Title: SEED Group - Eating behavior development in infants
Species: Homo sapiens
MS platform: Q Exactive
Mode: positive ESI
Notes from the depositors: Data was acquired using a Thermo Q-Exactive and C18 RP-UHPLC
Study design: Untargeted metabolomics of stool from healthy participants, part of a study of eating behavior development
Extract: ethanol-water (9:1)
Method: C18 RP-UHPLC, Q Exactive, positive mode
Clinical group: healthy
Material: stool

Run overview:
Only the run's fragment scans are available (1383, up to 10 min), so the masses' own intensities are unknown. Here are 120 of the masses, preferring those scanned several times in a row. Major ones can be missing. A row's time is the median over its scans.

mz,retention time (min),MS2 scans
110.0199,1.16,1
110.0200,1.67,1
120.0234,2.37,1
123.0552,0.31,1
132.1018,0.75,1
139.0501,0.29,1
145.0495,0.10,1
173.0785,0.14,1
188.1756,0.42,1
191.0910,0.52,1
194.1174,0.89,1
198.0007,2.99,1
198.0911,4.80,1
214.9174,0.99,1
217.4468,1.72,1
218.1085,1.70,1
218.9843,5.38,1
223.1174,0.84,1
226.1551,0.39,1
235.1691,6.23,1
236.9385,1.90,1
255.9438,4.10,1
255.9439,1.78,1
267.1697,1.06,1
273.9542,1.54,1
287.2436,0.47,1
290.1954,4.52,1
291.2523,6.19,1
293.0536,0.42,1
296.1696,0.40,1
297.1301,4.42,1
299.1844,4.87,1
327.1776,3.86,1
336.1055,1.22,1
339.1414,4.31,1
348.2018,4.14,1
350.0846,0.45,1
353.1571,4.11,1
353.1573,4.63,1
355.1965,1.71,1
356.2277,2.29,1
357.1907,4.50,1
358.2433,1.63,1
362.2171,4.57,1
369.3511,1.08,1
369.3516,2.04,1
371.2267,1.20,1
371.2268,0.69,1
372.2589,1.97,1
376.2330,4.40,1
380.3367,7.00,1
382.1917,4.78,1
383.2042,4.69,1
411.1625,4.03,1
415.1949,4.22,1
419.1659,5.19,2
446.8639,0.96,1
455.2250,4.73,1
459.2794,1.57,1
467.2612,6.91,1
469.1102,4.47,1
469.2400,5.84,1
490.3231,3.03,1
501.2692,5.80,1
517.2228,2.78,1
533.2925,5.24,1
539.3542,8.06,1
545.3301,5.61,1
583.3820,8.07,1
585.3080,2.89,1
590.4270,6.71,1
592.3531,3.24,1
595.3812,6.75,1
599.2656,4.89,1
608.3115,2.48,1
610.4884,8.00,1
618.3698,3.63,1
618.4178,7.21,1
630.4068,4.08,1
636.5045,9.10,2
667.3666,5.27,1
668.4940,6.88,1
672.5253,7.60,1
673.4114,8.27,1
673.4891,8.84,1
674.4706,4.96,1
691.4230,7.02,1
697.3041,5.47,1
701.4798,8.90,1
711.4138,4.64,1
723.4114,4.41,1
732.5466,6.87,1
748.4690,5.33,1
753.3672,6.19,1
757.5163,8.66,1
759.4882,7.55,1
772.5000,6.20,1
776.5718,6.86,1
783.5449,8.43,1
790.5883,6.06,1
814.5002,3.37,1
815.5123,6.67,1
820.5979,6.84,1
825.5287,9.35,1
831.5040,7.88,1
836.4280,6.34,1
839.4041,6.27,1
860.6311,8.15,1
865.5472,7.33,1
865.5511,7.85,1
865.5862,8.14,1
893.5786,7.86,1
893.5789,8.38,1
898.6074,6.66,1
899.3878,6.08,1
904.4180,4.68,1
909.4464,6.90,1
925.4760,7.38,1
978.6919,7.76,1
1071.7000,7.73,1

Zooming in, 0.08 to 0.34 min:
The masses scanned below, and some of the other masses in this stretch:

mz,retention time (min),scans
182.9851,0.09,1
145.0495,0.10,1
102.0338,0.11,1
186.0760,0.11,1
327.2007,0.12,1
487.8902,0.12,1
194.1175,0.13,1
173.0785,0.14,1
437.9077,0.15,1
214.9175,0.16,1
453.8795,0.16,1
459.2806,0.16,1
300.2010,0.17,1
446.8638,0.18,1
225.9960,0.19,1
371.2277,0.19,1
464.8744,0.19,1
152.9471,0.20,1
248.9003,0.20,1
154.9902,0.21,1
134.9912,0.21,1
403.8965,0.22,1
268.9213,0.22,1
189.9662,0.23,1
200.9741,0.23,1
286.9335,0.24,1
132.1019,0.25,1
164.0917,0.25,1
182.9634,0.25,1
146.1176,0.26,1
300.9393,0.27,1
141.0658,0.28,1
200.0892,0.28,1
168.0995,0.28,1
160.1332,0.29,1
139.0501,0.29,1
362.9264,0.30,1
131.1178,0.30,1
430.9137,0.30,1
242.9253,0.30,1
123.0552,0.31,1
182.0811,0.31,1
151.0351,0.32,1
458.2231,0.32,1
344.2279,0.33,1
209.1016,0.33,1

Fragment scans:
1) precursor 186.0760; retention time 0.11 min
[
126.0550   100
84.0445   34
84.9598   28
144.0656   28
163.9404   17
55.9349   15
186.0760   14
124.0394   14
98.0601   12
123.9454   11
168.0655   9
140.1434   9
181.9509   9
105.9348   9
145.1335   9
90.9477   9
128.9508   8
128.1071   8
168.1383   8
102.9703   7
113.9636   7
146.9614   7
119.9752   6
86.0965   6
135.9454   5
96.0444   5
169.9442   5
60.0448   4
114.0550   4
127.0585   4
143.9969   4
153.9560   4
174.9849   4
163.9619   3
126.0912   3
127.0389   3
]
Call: The ion is C8H12NO4+.
Fragment ions:
  60.0448 C2H6NO+
  84.0445 C4H6NO+
  86.0965 C5H12N+ loss of C3O4
  96.0444 C5H6NO+ loss of C3H6O3
  98.0601 C5H8NO+ loss of C3H4O3
  114.0550 C5H8NO2+ loss of C3H4O2
  124.0394 C6H6NO2+ loss of C2H6O2
  126.0550 C6H8NO2+ loss of C2H4O2
  144.0656 C6H10NO3+ loss of C2H2O
  168.0655 C8H10NO3+ loss of H2O
  186.0760 C8H12NO4+ (precursor)
Ranked candidates for C8H13NO5 [M+H-H2O]+:
  CC(=O)NC1C2OCC(O2)C(O)C1O 17%
  other 83%

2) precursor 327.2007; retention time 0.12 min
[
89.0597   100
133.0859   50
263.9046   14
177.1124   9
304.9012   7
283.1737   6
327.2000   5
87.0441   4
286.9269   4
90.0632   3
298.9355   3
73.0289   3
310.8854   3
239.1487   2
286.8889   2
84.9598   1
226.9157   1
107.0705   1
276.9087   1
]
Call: heptaethylene glycol, OCCOCCOCCOCCOCCOCCOCCO; C14H30O8, [M+H]+. No standard was run. Likely class: Organooxygen compounds.
Fragment ions:
  87.0441 C4H7O2+
  89.0597 C4H9O2+ from *CCOCCO
  177.1124 C8H17O4+ from *CCOCCOCCOCCO
  327.2000 C14H31O8+ (precursor)
Ranked candidates for C14H30O8 [M+H]+:
  heptaethylene glycol, OCCOCCOCCOCCOCCOCCOCCO 97%
  other 3%

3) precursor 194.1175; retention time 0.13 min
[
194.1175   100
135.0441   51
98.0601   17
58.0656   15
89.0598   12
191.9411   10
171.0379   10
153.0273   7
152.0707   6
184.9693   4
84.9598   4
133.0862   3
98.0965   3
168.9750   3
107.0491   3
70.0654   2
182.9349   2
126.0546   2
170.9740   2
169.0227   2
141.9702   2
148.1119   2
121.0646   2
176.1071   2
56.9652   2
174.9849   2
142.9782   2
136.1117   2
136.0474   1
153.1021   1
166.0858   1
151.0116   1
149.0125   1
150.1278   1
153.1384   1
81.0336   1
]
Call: The ion is C11H16NO2+.
Fragment ions:
  58.0656 C3H8N+
  70.0654 C4H8N+
  98.0601 C5H8NO+ loss of C6H8O
  98.0965 C6H12N+ loss of C5H4O2
  107.0491 C7H7O+ loss of C4H9NO
  126.0546 C6H8NO2+ loss of C5H8
  135.0441 C8H7O2+ loss of C3H9N
  152.0707 C8H10NO2+ loss of C3H6
  194.1175 C11H16NO2+ (precursor)
Ranked candidates for C11H16NO2 [M]+:
  C[N+](C)(C)CC(=O)c1ccc(O)cc1 (in silico) 6%
  (4-carboxyphenyl)methyl-trimethylazanium, C[N+](C)(C)Cc1ccc(C(=O)O)cc1 4%
  other 90%

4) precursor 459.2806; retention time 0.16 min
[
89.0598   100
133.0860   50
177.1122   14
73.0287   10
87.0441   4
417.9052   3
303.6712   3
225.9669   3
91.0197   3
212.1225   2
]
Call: decaethylene glycol, OCCOCCOCCOCCOCCOCCOCCOCCOCCOCCO; C20H42O11, [M+H]+. No standard was run.
Fragment ions:
  73.0287 C3H5O2+
  87.0441 C4H7O2+
  89.0598 C4H9O2+ from *CCOCCO
  177.1122 C8H17O4+ from *CCOCCOCCOCCO
Ranked candidates for C20H42O11 [M+H]+:
  decaethylene glycol, OCCOCCOCCOCCOCCOCCOCCOCCOCCOCCO 92%
  other 8%

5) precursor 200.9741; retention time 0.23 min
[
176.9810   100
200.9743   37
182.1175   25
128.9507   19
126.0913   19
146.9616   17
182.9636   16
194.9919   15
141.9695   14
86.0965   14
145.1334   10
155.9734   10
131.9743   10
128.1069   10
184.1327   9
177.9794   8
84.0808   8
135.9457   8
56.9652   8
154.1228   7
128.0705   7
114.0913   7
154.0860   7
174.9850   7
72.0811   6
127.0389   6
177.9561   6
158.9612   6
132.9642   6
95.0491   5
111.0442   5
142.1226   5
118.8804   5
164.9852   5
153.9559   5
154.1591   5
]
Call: Precursor loses H2O to 182.9636.

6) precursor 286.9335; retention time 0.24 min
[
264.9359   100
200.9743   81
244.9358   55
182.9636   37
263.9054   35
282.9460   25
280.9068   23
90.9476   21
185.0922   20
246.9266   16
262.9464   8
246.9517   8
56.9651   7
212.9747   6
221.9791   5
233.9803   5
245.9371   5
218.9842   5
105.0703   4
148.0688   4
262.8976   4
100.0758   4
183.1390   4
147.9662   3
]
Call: Reads as inorganic or metal-containing ion.

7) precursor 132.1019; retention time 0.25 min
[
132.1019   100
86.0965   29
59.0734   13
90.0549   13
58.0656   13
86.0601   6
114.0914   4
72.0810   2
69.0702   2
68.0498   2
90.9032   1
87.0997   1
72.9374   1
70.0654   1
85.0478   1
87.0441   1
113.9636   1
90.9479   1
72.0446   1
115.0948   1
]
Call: C6H14NO2+; most likely C6H13NO2 as [M+H]+. No structure assigned.
Fragment ions:
  58.0656 C3H8N+ loss of C3H6O2
  68.0498 C4H6N+
  69.0702 C5H9+ loss of CH5NO2
  72.0810 C4H10N+ loss of C2H4O2
  86.0601 C4H8NO+ loss of C2H6O
  86.0965 C5H12N+ loss of CH2O2
  90.0549 C3H8NO2+ loss of C3H6
  114.0914 C6H12NO+ loss of H2O
  132.1019 C6H14NO2+ (precursor)

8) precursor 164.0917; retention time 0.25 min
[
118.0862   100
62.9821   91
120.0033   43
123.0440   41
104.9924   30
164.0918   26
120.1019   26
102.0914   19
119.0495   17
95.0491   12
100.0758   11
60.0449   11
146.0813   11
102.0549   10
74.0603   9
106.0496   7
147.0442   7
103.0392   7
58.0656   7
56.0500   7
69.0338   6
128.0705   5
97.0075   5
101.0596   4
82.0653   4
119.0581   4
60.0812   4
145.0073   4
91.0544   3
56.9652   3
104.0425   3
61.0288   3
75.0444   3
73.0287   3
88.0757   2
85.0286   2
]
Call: The ion is C6H14NO4+. A better scan would help confirm this.

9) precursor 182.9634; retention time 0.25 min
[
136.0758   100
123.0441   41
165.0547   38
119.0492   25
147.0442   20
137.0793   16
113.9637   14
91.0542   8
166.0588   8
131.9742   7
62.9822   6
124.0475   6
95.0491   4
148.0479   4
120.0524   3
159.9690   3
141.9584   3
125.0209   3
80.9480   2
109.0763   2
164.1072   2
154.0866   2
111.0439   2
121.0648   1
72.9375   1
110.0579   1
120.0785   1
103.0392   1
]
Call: No annotation.

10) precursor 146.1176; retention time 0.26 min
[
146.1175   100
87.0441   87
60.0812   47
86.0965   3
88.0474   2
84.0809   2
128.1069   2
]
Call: The ion is C7H16NO2+.
Fragment ions:
  60.0812 C3H10N+ loss of C4H6O2
  87.0441 C4H7O2+ loss of C3H9N
  146.1175 C7H16NO2+ (precursor)

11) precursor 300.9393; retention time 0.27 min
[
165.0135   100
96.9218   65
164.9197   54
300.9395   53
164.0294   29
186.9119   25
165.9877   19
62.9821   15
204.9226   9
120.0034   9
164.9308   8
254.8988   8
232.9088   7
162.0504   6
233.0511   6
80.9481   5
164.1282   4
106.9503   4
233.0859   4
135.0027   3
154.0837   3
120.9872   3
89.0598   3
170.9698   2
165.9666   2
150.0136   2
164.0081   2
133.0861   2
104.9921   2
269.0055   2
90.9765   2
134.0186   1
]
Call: Reads as inorganic or metal-containing ion. A better scan would help confirm this.

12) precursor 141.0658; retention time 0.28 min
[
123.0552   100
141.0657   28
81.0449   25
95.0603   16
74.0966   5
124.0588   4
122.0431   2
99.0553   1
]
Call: Tentatively imidazole propionate, O=C(O)CCc1c[nH]cn1 (C6H8N2O2, [M+H]+). Likely class: Azoles.
Fragment ions:
  81.0449 C4H5N2+ loss of C2H4O2
  95.0603 C5H7N2+ loss of CH2O2
  123.0552 C6H7N2O+ loss of H2O
  141.0657 C6H9N2O2+ (precursor)
Ranked candidates for C6H8N2O2 [M+H]+:
  imidazole propionate, O=C(O)CCc1c[nH]cn1 53%
  2-(1,2-dihydropyrazin-2-yl)acetic acid, O=C(O)CC1C=NC=CN1 5%
  other 42%

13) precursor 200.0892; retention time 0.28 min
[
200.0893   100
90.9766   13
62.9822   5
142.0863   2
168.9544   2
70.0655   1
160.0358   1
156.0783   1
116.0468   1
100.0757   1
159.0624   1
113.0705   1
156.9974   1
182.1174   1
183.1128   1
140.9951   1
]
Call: Best ion formula, uncertain: C7H15NNaO4+. Another ion of the same compound would help confirm this.

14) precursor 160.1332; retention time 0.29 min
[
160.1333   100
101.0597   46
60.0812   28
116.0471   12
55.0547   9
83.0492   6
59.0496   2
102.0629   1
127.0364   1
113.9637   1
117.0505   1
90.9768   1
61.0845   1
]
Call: The ion is C8H18NO2+.
Fragment ions:
  55.0547 C4H7+
  60.0812 C3H10N+
  83.0492 C5H7O+
  101.0597 C5H9O2+ loss of C3H9N
  160.1333 C8H18NO2+ (precursor)

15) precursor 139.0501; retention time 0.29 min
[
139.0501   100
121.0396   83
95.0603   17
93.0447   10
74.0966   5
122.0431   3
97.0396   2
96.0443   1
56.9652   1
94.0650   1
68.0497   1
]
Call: Neutral formula C6H6N2O2 ([M+H]+); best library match Urocanic acid, SMILES O=C(O)C=Cc1cnc[nH]1.
Fragment ions:
  93.0447 C5H5N2+ loss of CH2O2
  95.0603 C5H7N2+ loss of CO2
  97.0396 C4H5N2O+ loss of C2H2O
  121.0396 C6H5N2O+ loss of H2O
  139.0501 C6H7N2O2+ (precursor)

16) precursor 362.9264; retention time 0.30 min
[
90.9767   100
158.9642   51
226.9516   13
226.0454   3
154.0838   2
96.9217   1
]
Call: Reads as salt cluster ion.

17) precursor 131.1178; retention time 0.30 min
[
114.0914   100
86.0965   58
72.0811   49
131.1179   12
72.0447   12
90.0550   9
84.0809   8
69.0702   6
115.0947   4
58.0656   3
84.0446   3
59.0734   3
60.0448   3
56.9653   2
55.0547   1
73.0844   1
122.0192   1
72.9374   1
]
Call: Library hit: N-acetylputrescine; C6H14N2O; [M+H]+; CC(=O)NCCCCN.
Fragment ions:
  55.0547 C4H7+ loss of C2H8N2O
  60.0448 C2H6NO+ loss of C4H9N
  72.0447 C3H6NO+ loss of C3H9N
  72.0811 C4H10N+ from *CCCCN
  84.0809 C5H10N+ loss of CH5NO
  86.0965 C5H12N+ loss of CH3NO
  114.0914 C6H12NO+ loss of NH3
  131.1179 C6H15N2O+ (precursor)

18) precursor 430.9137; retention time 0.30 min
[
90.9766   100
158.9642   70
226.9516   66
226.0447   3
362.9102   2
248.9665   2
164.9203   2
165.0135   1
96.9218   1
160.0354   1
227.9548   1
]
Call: Reads as salt cluster ion.

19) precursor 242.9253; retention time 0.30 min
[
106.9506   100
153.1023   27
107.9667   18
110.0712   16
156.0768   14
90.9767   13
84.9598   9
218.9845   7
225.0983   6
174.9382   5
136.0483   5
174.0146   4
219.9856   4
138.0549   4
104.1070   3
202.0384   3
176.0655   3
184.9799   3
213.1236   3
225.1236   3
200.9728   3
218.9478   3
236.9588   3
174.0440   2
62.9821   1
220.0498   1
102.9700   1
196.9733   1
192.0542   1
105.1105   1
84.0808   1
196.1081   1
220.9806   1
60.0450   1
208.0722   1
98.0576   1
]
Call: Reads as inorganic or metal-containing ion. A better scan would help confirm this.

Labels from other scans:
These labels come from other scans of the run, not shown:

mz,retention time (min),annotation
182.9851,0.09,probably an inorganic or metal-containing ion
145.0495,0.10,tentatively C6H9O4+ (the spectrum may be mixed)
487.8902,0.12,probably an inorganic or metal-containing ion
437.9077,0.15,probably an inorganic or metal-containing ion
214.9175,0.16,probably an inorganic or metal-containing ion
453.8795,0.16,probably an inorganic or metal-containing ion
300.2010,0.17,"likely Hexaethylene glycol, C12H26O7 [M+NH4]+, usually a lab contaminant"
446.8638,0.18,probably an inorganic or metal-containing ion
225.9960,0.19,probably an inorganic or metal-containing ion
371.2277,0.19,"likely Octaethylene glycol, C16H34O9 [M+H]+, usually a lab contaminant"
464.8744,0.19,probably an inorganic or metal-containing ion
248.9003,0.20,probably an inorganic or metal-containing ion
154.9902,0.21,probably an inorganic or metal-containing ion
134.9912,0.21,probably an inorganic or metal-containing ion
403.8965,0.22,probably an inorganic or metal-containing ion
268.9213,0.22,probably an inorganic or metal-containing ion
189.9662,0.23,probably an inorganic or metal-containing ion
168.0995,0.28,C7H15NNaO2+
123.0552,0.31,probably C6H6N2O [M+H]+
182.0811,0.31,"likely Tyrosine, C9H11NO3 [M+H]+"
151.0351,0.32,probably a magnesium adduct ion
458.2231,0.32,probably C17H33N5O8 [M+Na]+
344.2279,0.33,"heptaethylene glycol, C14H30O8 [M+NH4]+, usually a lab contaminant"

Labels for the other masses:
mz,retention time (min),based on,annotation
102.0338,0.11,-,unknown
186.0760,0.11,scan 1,C8H12NO4+
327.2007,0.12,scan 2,"heptaethylene glycol, C14H30O8 [M+H]+, usually a lab contaminant"
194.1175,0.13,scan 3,C11H16NO2+
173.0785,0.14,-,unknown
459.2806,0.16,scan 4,"decaethylene glycol, C20H42O11 [M+H]+, usually a lab contaminant"
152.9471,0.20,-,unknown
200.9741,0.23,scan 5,unknown
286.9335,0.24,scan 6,probably an inorganic or metal-containing ion
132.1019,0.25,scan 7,probably C6H13NO2 [M+H]+
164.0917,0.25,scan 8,probably C6H14NO4+
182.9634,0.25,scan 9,unknown
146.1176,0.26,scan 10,C7H16NO2+
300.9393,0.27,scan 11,probably an inorganic or metal-containing ion
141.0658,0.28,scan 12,"tentatively imidazole propionate, C6H8N2O2 [M+H]+"
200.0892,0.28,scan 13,tentatively C7H15NNaO4+
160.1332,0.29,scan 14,C8H18NO2+
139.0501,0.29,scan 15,"putatively Urocanic acid, C6H6N2O2 [M+H]+"
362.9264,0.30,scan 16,probably a salt cluster ion
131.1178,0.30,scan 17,"putatively N-acetylputrescine, C6H14N2O [M+H]+"
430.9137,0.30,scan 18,probably a salt cluster ion
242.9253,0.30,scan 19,probably an inorganic or metal-containing ion
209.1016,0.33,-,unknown